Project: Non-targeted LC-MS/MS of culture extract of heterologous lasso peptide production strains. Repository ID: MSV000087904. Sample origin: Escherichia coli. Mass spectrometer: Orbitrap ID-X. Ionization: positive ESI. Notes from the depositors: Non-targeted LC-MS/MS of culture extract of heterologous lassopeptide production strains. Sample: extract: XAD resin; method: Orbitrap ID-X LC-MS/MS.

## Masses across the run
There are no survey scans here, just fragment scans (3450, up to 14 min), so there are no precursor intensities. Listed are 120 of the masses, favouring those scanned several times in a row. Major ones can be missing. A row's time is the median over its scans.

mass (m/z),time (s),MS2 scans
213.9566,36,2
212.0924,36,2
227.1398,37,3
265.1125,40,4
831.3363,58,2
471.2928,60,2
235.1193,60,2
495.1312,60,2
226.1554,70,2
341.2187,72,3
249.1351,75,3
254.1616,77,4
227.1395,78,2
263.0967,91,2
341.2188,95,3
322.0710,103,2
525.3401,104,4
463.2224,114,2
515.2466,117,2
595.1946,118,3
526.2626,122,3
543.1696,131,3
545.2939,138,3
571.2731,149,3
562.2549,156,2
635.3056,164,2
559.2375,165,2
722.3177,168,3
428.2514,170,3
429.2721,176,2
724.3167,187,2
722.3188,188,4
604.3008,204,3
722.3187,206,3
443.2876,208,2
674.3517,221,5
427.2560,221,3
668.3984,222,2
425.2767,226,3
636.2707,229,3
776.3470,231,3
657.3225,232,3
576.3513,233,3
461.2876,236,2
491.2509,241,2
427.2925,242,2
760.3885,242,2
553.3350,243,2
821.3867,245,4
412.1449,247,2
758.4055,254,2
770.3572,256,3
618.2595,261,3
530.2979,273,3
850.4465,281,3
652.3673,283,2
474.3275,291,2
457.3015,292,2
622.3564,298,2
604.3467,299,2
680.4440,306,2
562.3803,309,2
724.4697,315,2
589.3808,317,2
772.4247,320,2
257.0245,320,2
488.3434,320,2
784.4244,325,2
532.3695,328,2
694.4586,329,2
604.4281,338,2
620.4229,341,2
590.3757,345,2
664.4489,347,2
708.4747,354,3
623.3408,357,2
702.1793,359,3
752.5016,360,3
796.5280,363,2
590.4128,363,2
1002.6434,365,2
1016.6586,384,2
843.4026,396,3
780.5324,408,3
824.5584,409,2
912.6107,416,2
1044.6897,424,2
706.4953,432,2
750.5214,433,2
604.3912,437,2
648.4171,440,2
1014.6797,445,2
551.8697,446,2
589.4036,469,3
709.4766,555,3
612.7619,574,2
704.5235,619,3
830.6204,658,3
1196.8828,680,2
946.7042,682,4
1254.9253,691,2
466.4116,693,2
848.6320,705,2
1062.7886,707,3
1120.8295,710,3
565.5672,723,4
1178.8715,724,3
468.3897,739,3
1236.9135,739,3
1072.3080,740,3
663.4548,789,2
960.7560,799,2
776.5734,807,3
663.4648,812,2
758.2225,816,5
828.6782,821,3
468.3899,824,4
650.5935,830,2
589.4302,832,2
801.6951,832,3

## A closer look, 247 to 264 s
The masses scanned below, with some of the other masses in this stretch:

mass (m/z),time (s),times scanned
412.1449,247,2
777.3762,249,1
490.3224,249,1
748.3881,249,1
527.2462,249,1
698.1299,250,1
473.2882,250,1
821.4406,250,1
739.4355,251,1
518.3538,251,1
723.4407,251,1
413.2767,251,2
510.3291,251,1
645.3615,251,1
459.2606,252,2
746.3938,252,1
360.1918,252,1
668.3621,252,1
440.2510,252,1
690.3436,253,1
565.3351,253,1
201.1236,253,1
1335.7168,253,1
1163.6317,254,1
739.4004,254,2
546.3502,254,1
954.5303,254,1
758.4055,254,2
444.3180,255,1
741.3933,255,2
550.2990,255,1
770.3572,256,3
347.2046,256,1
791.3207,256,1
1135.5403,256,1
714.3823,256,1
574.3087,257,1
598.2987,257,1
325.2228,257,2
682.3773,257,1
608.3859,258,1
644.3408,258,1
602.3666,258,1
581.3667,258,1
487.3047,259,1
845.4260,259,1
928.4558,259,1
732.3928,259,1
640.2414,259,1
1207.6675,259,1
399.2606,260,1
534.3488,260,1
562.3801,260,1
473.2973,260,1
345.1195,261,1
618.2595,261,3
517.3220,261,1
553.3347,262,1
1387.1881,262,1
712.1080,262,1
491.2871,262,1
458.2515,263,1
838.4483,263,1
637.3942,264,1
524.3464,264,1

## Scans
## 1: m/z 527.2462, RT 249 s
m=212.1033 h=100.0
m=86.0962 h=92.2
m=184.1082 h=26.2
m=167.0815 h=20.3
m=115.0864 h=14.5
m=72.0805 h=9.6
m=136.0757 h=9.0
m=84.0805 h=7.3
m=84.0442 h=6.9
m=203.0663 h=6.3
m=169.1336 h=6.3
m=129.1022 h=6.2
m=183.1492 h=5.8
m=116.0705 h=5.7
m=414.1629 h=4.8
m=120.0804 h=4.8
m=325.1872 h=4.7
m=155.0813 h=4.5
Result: Likely formula C22H34N6O9 ([M+H]+, ion C22H35N6O9+). (p = 0.89).
Peaks:
72.0805: C4H10N+
84.0442: C4H6NO+
84.0805: C5H10N+
86.0962: C5H12N+
115.0864: C5H11N2O+
116.0705: C5H10NO2+
120.0804: C8H10N+
129.1022: C6H13N2O+
136.0757: C8H10NO+
155.0813: C7H11N2O2+
167.0815: C8H11N2O2+
169.1336: C9H17N2O+
183.1492: C10H19N2O+
184.1082: C8H14N3O2+
203.0663: C7H11N2O5+
212.1033: C9H14N3O3+
414.1629: C16H24N5O8+

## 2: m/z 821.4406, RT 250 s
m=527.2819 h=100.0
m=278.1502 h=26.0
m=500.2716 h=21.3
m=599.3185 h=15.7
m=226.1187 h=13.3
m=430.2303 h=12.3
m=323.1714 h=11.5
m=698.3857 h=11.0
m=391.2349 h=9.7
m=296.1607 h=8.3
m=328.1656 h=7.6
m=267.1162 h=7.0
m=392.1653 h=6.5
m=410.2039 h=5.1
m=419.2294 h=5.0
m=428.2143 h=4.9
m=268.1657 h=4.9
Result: Best ion formula, uncertain: C36H62N8NaO12+. This ion alone may not settle the call. (p = 0.79).
Peaks:
226.1187: C10H16N3O3+
268.1657: C13H22N3O3+
278.1502: C14H20N3O3+
328.1656: C18H22N3O3+

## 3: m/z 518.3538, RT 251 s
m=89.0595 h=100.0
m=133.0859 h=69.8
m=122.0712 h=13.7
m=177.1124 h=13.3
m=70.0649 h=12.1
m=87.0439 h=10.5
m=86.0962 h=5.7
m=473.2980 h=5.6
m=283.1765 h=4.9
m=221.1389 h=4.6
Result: Likely formula C23H48O11 ([M+NH4]+, ion C23H52NO11+). (p = 0.89). Likely class: Organooxygen compounds. This scan alone may not settle the call.
Peaks:
87.0439: C4H7O2+
89.0595: C4H9O2+
177.1124: C8H17O4+
221.1389: C10H21O5+
283.1765: C12H27O7+
473.2980: C21H45O11+ (loss of C2H7N)

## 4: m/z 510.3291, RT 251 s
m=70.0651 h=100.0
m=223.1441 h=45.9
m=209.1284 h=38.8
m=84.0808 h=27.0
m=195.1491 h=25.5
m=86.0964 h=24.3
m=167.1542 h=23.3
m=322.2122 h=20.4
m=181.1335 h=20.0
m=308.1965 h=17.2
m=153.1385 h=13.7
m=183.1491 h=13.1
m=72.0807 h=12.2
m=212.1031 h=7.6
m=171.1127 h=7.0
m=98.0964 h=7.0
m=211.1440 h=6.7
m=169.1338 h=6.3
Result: Likely formula C25H43N5O6 ([M+H]+, ion C25H44N5O6+). This scan alone may not settle the call. (p = 0.74).
Peaks:
70.0651: C4H8N+
72.0807: C4H10N+
84.0808: C5H10N+
86.0964: C5H12N+
98.0964: C6H12N+
153.1385: C9H17N2+
167.1542: C10H19N2+
169.1338: C9H17N2O+
171.1127: C8H15N2O2+
181.1335: C10H17N2O+
183.1491: C10H19N2O+
195.1491: C11H19N2O+
209.1284: C11H17N2O2+
211.1440: C11H19N2O2+
212.1031: C9H14N3O3+
223.1441: C12H19N2O2+
308.1965: C16H26N3O3+
322.2122: C17H28N3O3+

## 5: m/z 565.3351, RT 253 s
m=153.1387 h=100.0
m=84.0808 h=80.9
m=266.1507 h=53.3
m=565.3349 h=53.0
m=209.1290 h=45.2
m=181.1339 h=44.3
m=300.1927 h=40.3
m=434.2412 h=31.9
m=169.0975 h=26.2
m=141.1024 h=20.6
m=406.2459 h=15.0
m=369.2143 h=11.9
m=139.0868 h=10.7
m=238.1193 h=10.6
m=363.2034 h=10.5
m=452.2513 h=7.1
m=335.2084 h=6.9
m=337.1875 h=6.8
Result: Candidate ion formulas, none certain: C27H45N6O7+, score 0.61. Top candidate: [M+H]+ of C27H44N6O7. If C27H45N6O7+: fragments: 452.2513 C21H34N5O6+, 434.2412 C21H32N5O5+, 406.2459 C20H32N5O4+, 369.2143 C17H29N4O5+, 363.2034 C18H27N4O4+, 337.1875 C16H25N4O4+, 335.2084 C17H27N4O3+, 300.1927 C14H26N3O4+, 266.1507 C13H20N3O3+, 238.1193 C11H16N3O3+, 209.1290 C11H17N2O2+, 181.1339 C10H17N2O+, 169.0975 C8H13N2O2+, 153.1387 C9H17N2+, 141.1024 C7H13N2O+, 139.0868 C7H11N2O+, 84.0808 C5H10N+. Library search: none.

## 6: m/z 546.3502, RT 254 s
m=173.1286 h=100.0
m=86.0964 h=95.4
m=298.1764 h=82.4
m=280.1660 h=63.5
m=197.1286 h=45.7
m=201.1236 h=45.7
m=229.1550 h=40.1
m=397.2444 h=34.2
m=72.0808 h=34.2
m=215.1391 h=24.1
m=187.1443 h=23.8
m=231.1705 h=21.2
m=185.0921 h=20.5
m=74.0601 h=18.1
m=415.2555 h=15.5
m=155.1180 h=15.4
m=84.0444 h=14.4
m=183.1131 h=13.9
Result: Best ion formula, uncertain: C25H48N5O8+. (p = 0.56).
Peaks:
72.0808: C4H10N+
74.0601: C3H8NO+
84.0444: C4H6NO+
86.0964: C5H12N+
155.1180: C8H15N2O+
173.1286: C8H17N2O2+
183.1131: C9H15N2O2+
185.0921: C8H13N2O3+
187.1443: C9H19N2O2+
197.1286: C10H17N2O2+
201.1236: C9H17N2O3+
215.1391: C10H19N2O3+
229.1550: C11H21N2O3+
231.1705: C11H23N2O3+
280.1660: C14H22N3O3+
298.1764: C14H24N3O4+
397.2444: C19H33N4O5+
415.2555: C19H35N4O6+

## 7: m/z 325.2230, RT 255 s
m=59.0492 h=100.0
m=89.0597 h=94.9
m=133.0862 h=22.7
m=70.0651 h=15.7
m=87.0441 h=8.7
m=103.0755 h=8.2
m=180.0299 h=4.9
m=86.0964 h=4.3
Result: Low-mass fragments fit 103.0755 C5H11O2+, 89.0597 C4H9O2+, 87.0441 C4H7O2+, 70.0651 C4H8N+, 59.0492 C3H7O+. No formula scored well. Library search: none.

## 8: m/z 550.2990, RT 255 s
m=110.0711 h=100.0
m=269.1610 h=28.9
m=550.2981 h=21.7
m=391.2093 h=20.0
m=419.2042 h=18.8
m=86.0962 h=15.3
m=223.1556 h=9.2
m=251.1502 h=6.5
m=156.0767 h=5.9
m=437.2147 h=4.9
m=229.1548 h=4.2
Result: Likely formula C25H39N7O7 ([M+H]+, ion C25H40N7O7+). (p = 0.86).
Peaks:
86.0962: C5H12N+
110.0711: C5H8N3+
156.0767: C6H10N3O2+
223.1556: C11H19N4O+
229.1548: C11H21N2O3+
269.1610: C12H21N4O3+
391.2093: C18H27N6O4+
419.2042: C19H27N6O5+
437.2147: C19H29N6O6+
550.2981: C25H40N7O7+ (precursor)

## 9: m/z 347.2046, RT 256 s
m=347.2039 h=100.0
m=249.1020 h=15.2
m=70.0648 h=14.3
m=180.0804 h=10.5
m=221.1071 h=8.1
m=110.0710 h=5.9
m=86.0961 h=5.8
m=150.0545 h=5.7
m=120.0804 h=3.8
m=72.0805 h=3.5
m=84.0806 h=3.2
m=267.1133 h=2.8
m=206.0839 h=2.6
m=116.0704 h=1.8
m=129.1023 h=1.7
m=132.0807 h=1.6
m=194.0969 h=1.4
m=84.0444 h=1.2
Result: Low-mass fragments fit 132.0807 C9H10N+, 129.1023 C6H13N2O+, 120.0804 C8H10N+, 116.0704 C5H10NO2+, 110.0710 C5H8N3+, 86.0961 C5H12N+, 84.0806 C5H10N+, 84.0444 C4H6NO+, 72.0805 C4H10N+, 70.0648 C4H8N+. No formula scored well. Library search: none.

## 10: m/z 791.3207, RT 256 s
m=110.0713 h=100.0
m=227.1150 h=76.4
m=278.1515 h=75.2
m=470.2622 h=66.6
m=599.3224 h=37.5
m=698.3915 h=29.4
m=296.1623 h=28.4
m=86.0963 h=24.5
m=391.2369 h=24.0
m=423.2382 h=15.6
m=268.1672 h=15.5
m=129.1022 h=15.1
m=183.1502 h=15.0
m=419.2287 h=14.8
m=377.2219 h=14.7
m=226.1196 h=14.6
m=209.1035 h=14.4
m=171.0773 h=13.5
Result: Low-mass fragments fit 129.1022 C6H13N2O+, 110.0713 C5H8N3+, 86.0963 C5H12N+. No formula scored well. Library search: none.

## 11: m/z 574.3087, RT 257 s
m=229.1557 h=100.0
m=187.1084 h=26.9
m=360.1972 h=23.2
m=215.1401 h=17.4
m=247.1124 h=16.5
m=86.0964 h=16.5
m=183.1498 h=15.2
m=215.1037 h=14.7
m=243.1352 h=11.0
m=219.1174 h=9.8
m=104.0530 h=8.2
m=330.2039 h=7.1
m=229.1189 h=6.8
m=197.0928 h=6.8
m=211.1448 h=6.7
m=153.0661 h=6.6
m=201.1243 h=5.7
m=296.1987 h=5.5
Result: Best ion formula, uncertain: C25H44N5O10+. (p = 0.56).
Peaks:
86.0964: C5H12N+
153.0661: C7H9N2O2+
183.1498: C10H19N2O+
187.1084: C8H15N2O3+
197.0928: C9H13N2O3+
201.1243: C9H17N2O3+
211.1448: C11H19N2O2+
215.1037: C9H15N2O4+
215.1401: C10H19N2O3+
219.1174: C17H15+
229.1189: C10H17N2O4+
229.1557: C11H21N2O3+
247.1124: C18H15O+
360.1972: C12H30N3O9+

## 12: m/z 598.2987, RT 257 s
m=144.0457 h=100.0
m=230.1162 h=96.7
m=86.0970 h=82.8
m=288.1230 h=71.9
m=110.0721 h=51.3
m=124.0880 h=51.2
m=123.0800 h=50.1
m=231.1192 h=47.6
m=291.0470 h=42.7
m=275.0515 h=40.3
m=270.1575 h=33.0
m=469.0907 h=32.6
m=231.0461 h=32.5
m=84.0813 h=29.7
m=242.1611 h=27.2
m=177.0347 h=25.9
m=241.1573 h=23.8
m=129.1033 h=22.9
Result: Low-mass fragments fit 86.0970 C5H12N+, 84.0813 C5H10N+. No formula scored well. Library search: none.

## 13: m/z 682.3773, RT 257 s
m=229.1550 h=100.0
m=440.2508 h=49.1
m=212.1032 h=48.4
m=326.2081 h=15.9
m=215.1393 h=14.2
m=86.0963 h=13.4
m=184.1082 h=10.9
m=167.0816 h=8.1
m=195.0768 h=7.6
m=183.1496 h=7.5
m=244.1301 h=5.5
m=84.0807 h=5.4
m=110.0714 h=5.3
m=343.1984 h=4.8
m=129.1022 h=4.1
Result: Low-mass fragments fit 167.0816 C8H11N2O2+, 110.0714 C5H8N3+, 86.0963 C5H12N+, 84.0807 C5H10N+. No formula scored well. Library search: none.

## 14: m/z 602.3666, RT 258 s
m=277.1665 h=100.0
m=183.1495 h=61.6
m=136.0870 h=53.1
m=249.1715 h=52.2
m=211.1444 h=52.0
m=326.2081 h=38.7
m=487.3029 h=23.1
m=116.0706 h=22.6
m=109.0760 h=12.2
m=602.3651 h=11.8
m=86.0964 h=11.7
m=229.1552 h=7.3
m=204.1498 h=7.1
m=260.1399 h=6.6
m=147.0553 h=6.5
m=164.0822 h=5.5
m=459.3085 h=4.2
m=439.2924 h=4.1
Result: Likely formula C30H47N7O6 ([M+H]+, ion C30H48N7O6+). (p = 0.97). Likely class: Polypeptides.
Peaks:
86.0964: C5H12N+
109.0760: C6H9N2+
116.0706: C5H10NO2+
136.0870: C7H10N3+
147.0553: C8H7N2O+
164.0822: C8H10N3O+
183.1495: C10H19N2O+
204.1498: C12H18N3+
211.1444: C11H19N2O2+
229.1552: C11H21N2O3+
249.1715: C13H21N4O+
260.1399: C14H18N3O2+
277.1665: C14H21N4O2+
439.2924: C22H39N4O5+
459.3085: C24H39N6O3+
487.3029: C25H39N6O4+
602.3651: C30H48N7O6+ (precursor)

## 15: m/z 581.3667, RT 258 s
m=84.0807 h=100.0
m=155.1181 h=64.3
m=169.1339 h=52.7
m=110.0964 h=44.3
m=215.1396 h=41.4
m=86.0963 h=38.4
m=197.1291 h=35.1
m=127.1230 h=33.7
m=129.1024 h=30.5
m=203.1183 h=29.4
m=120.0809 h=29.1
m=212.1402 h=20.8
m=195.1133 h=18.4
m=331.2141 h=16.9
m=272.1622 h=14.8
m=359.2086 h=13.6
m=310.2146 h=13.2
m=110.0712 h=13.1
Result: [M+H]+ of C28H48N6O7; a weak lead is CC(C)CC(NC(=O)C(NC(=O)C1CCCN1)C(C)C)C(=O)NCC(=O)N1CCCC1C(=O)NC(C(=O)O)C(C)C or something close to it. (p = 0.50).
Peaks:
84.0807: C5H10N+
86.0963: C5H12N+
110.0712: C5H8N3+
110.0964: C7H12N+
120.0809: C8H10N+
127.1230: C7H15N2+
129.1024: C6H13N2O+
155.1181: C8H15N2O+
169.1339: C9H17N2O+
195.1133: C10H15N2O2+
197.1291: C10H17N2O2+
203.1183: C12H15N2O+
212.1402: C10H18N3O2+
215.1396: C10H19N2O3+
359.2086: C19H27N4O3+
Possible structures for C28H48N6O7 [M+H]+ (probability):
0.23 CC(C)CC(NC(=O)C(NC(=O)C1CCCN1)C(C)C)C(=O)NCC(=O)N1CCCC1C(=O)NC(C(=O)O)C(C)C
0.77 none of these

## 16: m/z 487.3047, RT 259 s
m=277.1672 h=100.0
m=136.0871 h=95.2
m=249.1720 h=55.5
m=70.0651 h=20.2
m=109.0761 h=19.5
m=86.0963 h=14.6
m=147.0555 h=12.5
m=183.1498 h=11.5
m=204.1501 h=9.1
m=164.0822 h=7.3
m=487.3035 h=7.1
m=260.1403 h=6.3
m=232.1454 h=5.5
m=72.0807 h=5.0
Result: Low-mass fragments fit 136.0871 C7H10N3+, 109.0761 C6H9N2+, 86.0963 C5H12N+, 70.0651 C4H8N+. No formula scored well. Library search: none.

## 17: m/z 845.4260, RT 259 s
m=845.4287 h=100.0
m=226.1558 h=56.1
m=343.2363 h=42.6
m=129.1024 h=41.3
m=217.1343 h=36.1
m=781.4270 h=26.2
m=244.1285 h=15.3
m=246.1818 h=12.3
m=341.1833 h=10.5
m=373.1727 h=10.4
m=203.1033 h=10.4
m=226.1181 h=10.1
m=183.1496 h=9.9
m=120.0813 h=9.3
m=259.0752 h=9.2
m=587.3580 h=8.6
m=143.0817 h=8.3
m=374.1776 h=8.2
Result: Low-mass fragments fit 143.0817 C6H11N2O2+, 129.1024 C6H13N2O+, 120.0813 C8H10N+. No formula scored well. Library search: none.

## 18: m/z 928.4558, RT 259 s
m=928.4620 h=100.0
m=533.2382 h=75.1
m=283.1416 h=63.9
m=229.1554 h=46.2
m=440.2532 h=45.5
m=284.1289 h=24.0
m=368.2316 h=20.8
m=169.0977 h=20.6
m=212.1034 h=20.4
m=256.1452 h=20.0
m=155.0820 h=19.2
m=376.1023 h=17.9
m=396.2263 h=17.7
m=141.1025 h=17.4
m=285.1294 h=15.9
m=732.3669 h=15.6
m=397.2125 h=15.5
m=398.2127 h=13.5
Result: Low-mass fragments fit 169.0977 C8H13N2O2+, 155.0820 C7H11N2O2+, 141.1025 C7H13N2O+. No formula scored well. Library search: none.

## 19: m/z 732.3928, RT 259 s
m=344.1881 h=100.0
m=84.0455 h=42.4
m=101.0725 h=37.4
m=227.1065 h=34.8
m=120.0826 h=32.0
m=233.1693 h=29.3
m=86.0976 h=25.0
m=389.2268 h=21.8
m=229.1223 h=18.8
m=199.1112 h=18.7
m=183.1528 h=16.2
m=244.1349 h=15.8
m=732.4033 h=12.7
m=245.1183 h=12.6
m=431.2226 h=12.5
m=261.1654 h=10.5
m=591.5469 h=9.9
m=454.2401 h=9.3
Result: Likely formula C33H55N7O10 ([M+Na]+, ion C33H55N7NaO10+). This ion alone may not settle the call. (p = 0.75).
Peaks:
199.1112: C14H15O+
227.1065: C15H15O2+
229.1223: C15H17O2+
245.1183: C15H17O3+
261.1654: C7H22N6NaO3+
431.2226: C15H32N6NaO7+

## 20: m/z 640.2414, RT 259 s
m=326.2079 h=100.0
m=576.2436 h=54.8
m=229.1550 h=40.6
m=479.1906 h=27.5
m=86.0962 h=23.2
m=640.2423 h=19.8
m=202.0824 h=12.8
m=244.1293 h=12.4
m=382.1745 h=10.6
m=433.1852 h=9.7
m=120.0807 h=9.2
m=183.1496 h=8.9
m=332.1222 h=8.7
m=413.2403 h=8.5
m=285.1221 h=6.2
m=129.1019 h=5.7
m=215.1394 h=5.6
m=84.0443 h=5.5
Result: Likely formula C29H39N5O8S ([M+Na]+, ion C29H39N5NaO8S+). This scan alone may not settle the call. (p = 0.87).
Peaks:
84.0443: C4H6NO+
86.0962: C5H12N+
120.0807: C8H10N+
129.1019: C6H13N2O+
183.1496: C10H19N2O+
202.0824: C7H12N3O4+
215.1394: C10H19N2O3+
229.1550: C11H21N2O3+
244.1293: C10H18N3O4+
576.2436: C28H35N5NaO7+ (loss of CH4OS)
640.2423: C29H39N5NaO8S+ (precursor)

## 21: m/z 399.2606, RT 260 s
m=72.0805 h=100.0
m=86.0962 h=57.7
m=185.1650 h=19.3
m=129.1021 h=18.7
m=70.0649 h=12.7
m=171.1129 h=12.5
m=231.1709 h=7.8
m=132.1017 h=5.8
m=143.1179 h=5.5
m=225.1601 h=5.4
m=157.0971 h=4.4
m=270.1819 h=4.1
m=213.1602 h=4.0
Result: Best ion formula, uncertain: C19H35N4O5+. (p = 0.70).
Peaks:
70.0649: C4H8N+
72.0805: C4H10N+
86.0962: C5H12N+
129.1021: C6H13N2O+
132.1017: C6H14NO2+
143.1179: C7H15N2O+
157.0971: C7H13N2O2+
171.1129: C8H15N2O2+
185.1650: C10H21N2O+
213.1602: C11H21N2O2+
225.1601: C12H21N2O2+
231.1709: C11H23N2O3+
270.1819: C13H24N3O3+

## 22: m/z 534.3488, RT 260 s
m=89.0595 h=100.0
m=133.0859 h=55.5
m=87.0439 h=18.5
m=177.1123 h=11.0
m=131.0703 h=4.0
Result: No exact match. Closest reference: undecaethylene glycol, OCCOCCOCCOCCOCCOCCOCCOCCOCCOCCOCCO ([M+NH4]+ 520.3328), shifted by +14.0157 (+CH2). Likely C23H48O12, observed as [M+NH4]+. Probably one more CH2 (methylated form or homolog); the site is not known. The formula is firmer than the structure.
Peaks:
87.0439: C4H7O2+
89.0595: C4H9O2+
131.0703: C6H11O3+
177.1123: C8H17O4+

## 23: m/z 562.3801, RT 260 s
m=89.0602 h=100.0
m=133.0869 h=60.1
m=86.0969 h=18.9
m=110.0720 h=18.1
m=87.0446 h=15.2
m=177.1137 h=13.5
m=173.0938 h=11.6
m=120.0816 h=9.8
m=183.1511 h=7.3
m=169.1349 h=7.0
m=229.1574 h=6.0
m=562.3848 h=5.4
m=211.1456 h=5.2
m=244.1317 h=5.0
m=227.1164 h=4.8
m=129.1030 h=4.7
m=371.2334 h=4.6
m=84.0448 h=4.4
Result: Likely formula C25H52O12 ([M+NH4]+, ion C25H56NO12+). (p = 0.92). Likely class: Organooxygen compounds. This scan alone may not settle the call.
Peaks:
87.0446: C4H7O2+
89.0602: C4H9O2+
562.3848: C25H56NO12+ (precursor)
Possible structures for C25H52O12 [M+NH4]+ (probability):
0.05 CC(C)OCCOCCOCCOCCOCCOCCOCCOCCOCCOCCOCCO
0.04 CCOCCOCCOCCOCCOCCOCCOCCOCCOCCOCCOCCOC
0.04 CC(COCCOCCOCCOCCOCCO)OCC(C)OCC(C)OCCOCCOCCO (in silico)
0.87 none of these

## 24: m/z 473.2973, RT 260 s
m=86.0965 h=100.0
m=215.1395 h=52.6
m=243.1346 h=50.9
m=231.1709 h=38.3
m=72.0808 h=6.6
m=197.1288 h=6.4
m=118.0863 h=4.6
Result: Likely formula C22H40N4O7 ([M+H]+, ion C22H41N4O7+). (p = 0.98).
Peaks:
72.0808: C4H10N+
86.0965: C5H12N+
118.0863: C5H12NO2+
197.1288: C10H17N2O2+
215.1395: C10H19N2O3+
231.1709: C11H23N2O3+
243.1346: C11H19N2O4+

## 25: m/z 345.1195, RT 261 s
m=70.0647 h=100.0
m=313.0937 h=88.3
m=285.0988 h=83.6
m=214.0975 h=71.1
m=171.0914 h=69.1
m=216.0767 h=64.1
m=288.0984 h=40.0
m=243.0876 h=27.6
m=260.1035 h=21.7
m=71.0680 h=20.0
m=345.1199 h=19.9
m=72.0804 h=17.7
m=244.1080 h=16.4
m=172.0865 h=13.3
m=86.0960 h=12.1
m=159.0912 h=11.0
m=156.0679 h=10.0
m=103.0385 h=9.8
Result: Likely formula C16H16N4O5 ([M+H]+, ion C16H17N4O5+). (p = 0.91). Likely class: Pteridines and derivatives.
Peaks:
70.0647: C4H8N+
72.0804: C4H10N+
103.0385: C4H7O3+
156.0679: C10H8N2+•
159.0912: C10H11N2+
171.0914: C11H11N2+
172.0865: C10H10N3+
214.0975: C12H12N3O+
216.0767: C11H10N3O2+
243.0876: C12H11N4O2+
244.1080: C13H14N3O2+
260.1035: C13H14N3O3+ (loss of C3H3NO2)
285.0988: C14H13N4O3+ (loss of C2H4O2)
288.0984: C14H14N3O4+ (loss of C2H3NO)
313.0937: C15H13N4O4+ (loss of CH4O)
345.1199: C16H17N4O5+ (precursor)

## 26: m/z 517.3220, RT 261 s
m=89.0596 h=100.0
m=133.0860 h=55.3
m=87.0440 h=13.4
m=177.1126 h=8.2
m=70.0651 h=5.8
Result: Appears at about the same time as scan 22, and the two masses fit one molecule, C23H48O12, as [M+NH4]+ there and [M+H]+ here. The ion is then C23H49O12+.
Peaks:
87.0440: C4H7O2+
89.0596: C4H9O2+
177.1126: C8H17O4+

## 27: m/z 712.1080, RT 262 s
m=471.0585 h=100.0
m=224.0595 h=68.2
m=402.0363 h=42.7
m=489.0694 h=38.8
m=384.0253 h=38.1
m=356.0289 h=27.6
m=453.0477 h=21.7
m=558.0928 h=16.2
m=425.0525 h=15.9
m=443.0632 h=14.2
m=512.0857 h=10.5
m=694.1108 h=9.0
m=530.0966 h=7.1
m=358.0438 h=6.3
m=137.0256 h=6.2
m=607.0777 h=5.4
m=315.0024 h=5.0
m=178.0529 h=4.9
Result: Candidate ion formulas, none certain: C20H31N3O23P+, score 0.14. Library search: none.

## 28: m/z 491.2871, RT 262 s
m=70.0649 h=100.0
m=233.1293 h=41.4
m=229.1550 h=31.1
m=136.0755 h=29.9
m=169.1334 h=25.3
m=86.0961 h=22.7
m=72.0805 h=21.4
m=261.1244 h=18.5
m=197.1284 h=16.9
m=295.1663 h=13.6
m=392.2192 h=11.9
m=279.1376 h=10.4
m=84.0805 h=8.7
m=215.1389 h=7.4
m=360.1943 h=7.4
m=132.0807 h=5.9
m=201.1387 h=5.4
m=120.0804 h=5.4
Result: Likely formula C25H38N4O6 ([M+H]+, ion C25H39N4O6+). (p = 0.98).
Peaks:
70.0649: C4H8N+
72.0805: C4H10N+
84.0805: C5H10N+
86.0961: C5H12N+
120.0804: C8H10N+
132.0807: C9H10N+
136.0755: C8H10NO+
169.1334: C9H17N2O+
197.1284: C10H17N2O2+
201.1387: C13H17N2+
215.1389: C10H19N2O3+
229.1550: C11H21N2O3+
233.1293: C13H17N2O2+
261.1244: C14H17N2O3+
295.1663: C15H23N2O4+
392.2192: C20H30N3O5+ (loss of C5H9NO)
Possible structures for C25H38N4O6 [M+H]+ (probability):
0.08 CCC(C)C(NC(=O)C(Cc1ccc(O)cc1)NC(=O)C1CCCN1C(=O)C(N)C(C)C)C(=O)O (in silico)
0.06 CC(C)CC(NC(=O)C(Cc1ccc(O)cc1)NC(=O)C1CCCN1C(=O)C(N)C(C)C)C(=O)O (in silico)
0.86 none of these

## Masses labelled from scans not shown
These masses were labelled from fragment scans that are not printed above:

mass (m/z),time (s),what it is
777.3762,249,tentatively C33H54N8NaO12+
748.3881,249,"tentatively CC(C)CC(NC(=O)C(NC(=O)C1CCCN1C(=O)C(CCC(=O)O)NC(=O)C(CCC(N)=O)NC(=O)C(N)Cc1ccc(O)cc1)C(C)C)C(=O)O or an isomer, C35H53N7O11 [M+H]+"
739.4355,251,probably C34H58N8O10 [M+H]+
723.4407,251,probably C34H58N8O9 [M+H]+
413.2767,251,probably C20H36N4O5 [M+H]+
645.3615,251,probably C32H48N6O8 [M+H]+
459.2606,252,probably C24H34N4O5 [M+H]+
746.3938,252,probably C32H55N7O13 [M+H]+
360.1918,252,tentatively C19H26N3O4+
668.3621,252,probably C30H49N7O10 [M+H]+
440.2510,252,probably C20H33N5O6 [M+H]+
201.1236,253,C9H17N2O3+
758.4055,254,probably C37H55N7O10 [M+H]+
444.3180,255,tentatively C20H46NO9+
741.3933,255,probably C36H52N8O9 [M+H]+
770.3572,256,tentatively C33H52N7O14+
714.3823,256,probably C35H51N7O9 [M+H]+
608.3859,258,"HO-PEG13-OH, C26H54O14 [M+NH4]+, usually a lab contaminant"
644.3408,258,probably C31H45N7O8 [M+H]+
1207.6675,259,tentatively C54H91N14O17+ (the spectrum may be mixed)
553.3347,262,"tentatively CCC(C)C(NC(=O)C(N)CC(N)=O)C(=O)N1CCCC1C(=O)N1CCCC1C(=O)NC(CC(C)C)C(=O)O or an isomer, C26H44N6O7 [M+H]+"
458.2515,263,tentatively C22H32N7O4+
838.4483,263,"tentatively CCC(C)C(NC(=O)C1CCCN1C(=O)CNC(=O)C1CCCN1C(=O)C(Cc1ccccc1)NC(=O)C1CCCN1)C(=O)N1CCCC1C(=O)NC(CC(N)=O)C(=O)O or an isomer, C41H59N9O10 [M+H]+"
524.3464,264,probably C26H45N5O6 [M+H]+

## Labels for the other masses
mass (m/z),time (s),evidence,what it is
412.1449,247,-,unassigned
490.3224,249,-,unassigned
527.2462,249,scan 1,probably C22H34N6O9 [M+H]+
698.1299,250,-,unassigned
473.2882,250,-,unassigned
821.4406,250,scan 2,tentatively C36H62N8NaO12+
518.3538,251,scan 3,probably C23H48O11 [M+NH4]+
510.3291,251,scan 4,probably C25H43N5O6 [M+H]+
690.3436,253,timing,probably [M+Na]+ of the molecule that gives 668.3621 (C30H49N7O10)
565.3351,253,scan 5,unassigned
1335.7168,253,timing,probably [2M+H]+ of the molecule that gives 668.3621 (C30H49N7O10)
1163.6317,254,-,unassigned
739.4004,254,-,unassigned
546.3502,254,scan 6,tentatively C25H48N5O8+
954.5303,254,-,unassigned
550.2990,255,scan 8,probably C25H39N7O7 [M+H]+
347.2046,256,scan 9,unassigned
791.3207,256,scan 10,unassigned
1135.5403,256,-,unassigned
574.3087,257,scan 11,tentatively C25H44N5O10+
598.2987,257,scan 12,unassigned
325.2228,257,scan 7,unassigned
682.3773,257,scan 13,unassigned
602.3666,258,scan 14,probably C30H47N7O6 [M+H]+
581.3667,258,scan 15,"tentatively CC(C)CC(NC(=O)C(NC(=O)C1CCCN1)C(C)C)C(=O)NCC(=O)N1CCCC1C(=O)NC(C(=O)O)C(C)C or an isomer, C28H48N6O7 [M+H]+"
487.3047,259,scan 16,unassigned
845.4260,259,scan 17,unassigned
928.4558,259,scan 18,unassigned
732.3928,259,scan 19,probably C33H55N7O10 [M+Na]+
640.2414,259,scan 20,probably C29H39N5O8S [M+Na]+
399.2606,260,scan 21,tentatively C19H35N4O5+
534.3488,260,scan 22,probably C23H48O12 [M+NH4]+
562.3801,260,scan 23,probably C25H52O12 [M+NH4]+
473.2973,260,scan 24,probably C22H40N4O7 [M+H]+
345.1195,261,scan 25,probably C16H16N4O5 [M+H]+
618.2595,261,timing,probably [M+H]+ of the molecule that gives 640.2414 (C29H39N5O8S)
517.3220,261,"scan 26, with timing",probably [M+H]+ of the molecule that gives 534.3488 (C23H48O12)
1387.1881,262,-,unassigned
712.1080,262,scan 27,unassigned
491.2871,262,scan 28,probably C25H38N4O6 [M+H]+
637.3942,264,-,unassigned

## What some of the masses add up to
- At 252 s, 3 masses probably come from one molecule, C30H49N7O10: 668.3621 [M+H]+, 690.3436 [M+Na]+ and 1335.7168 [2M+H]+.
- At 259 s, 2 masses probably come from one molecule, C29H39N5O8S: 640.2414 [M+Na]+ and 618.2595 [M+H]+.
- At 260 s, 2 masses probably come from one molecule, C23H48O12: 534.3488 [M+NH4]+ and 517.3220 [M+H]+.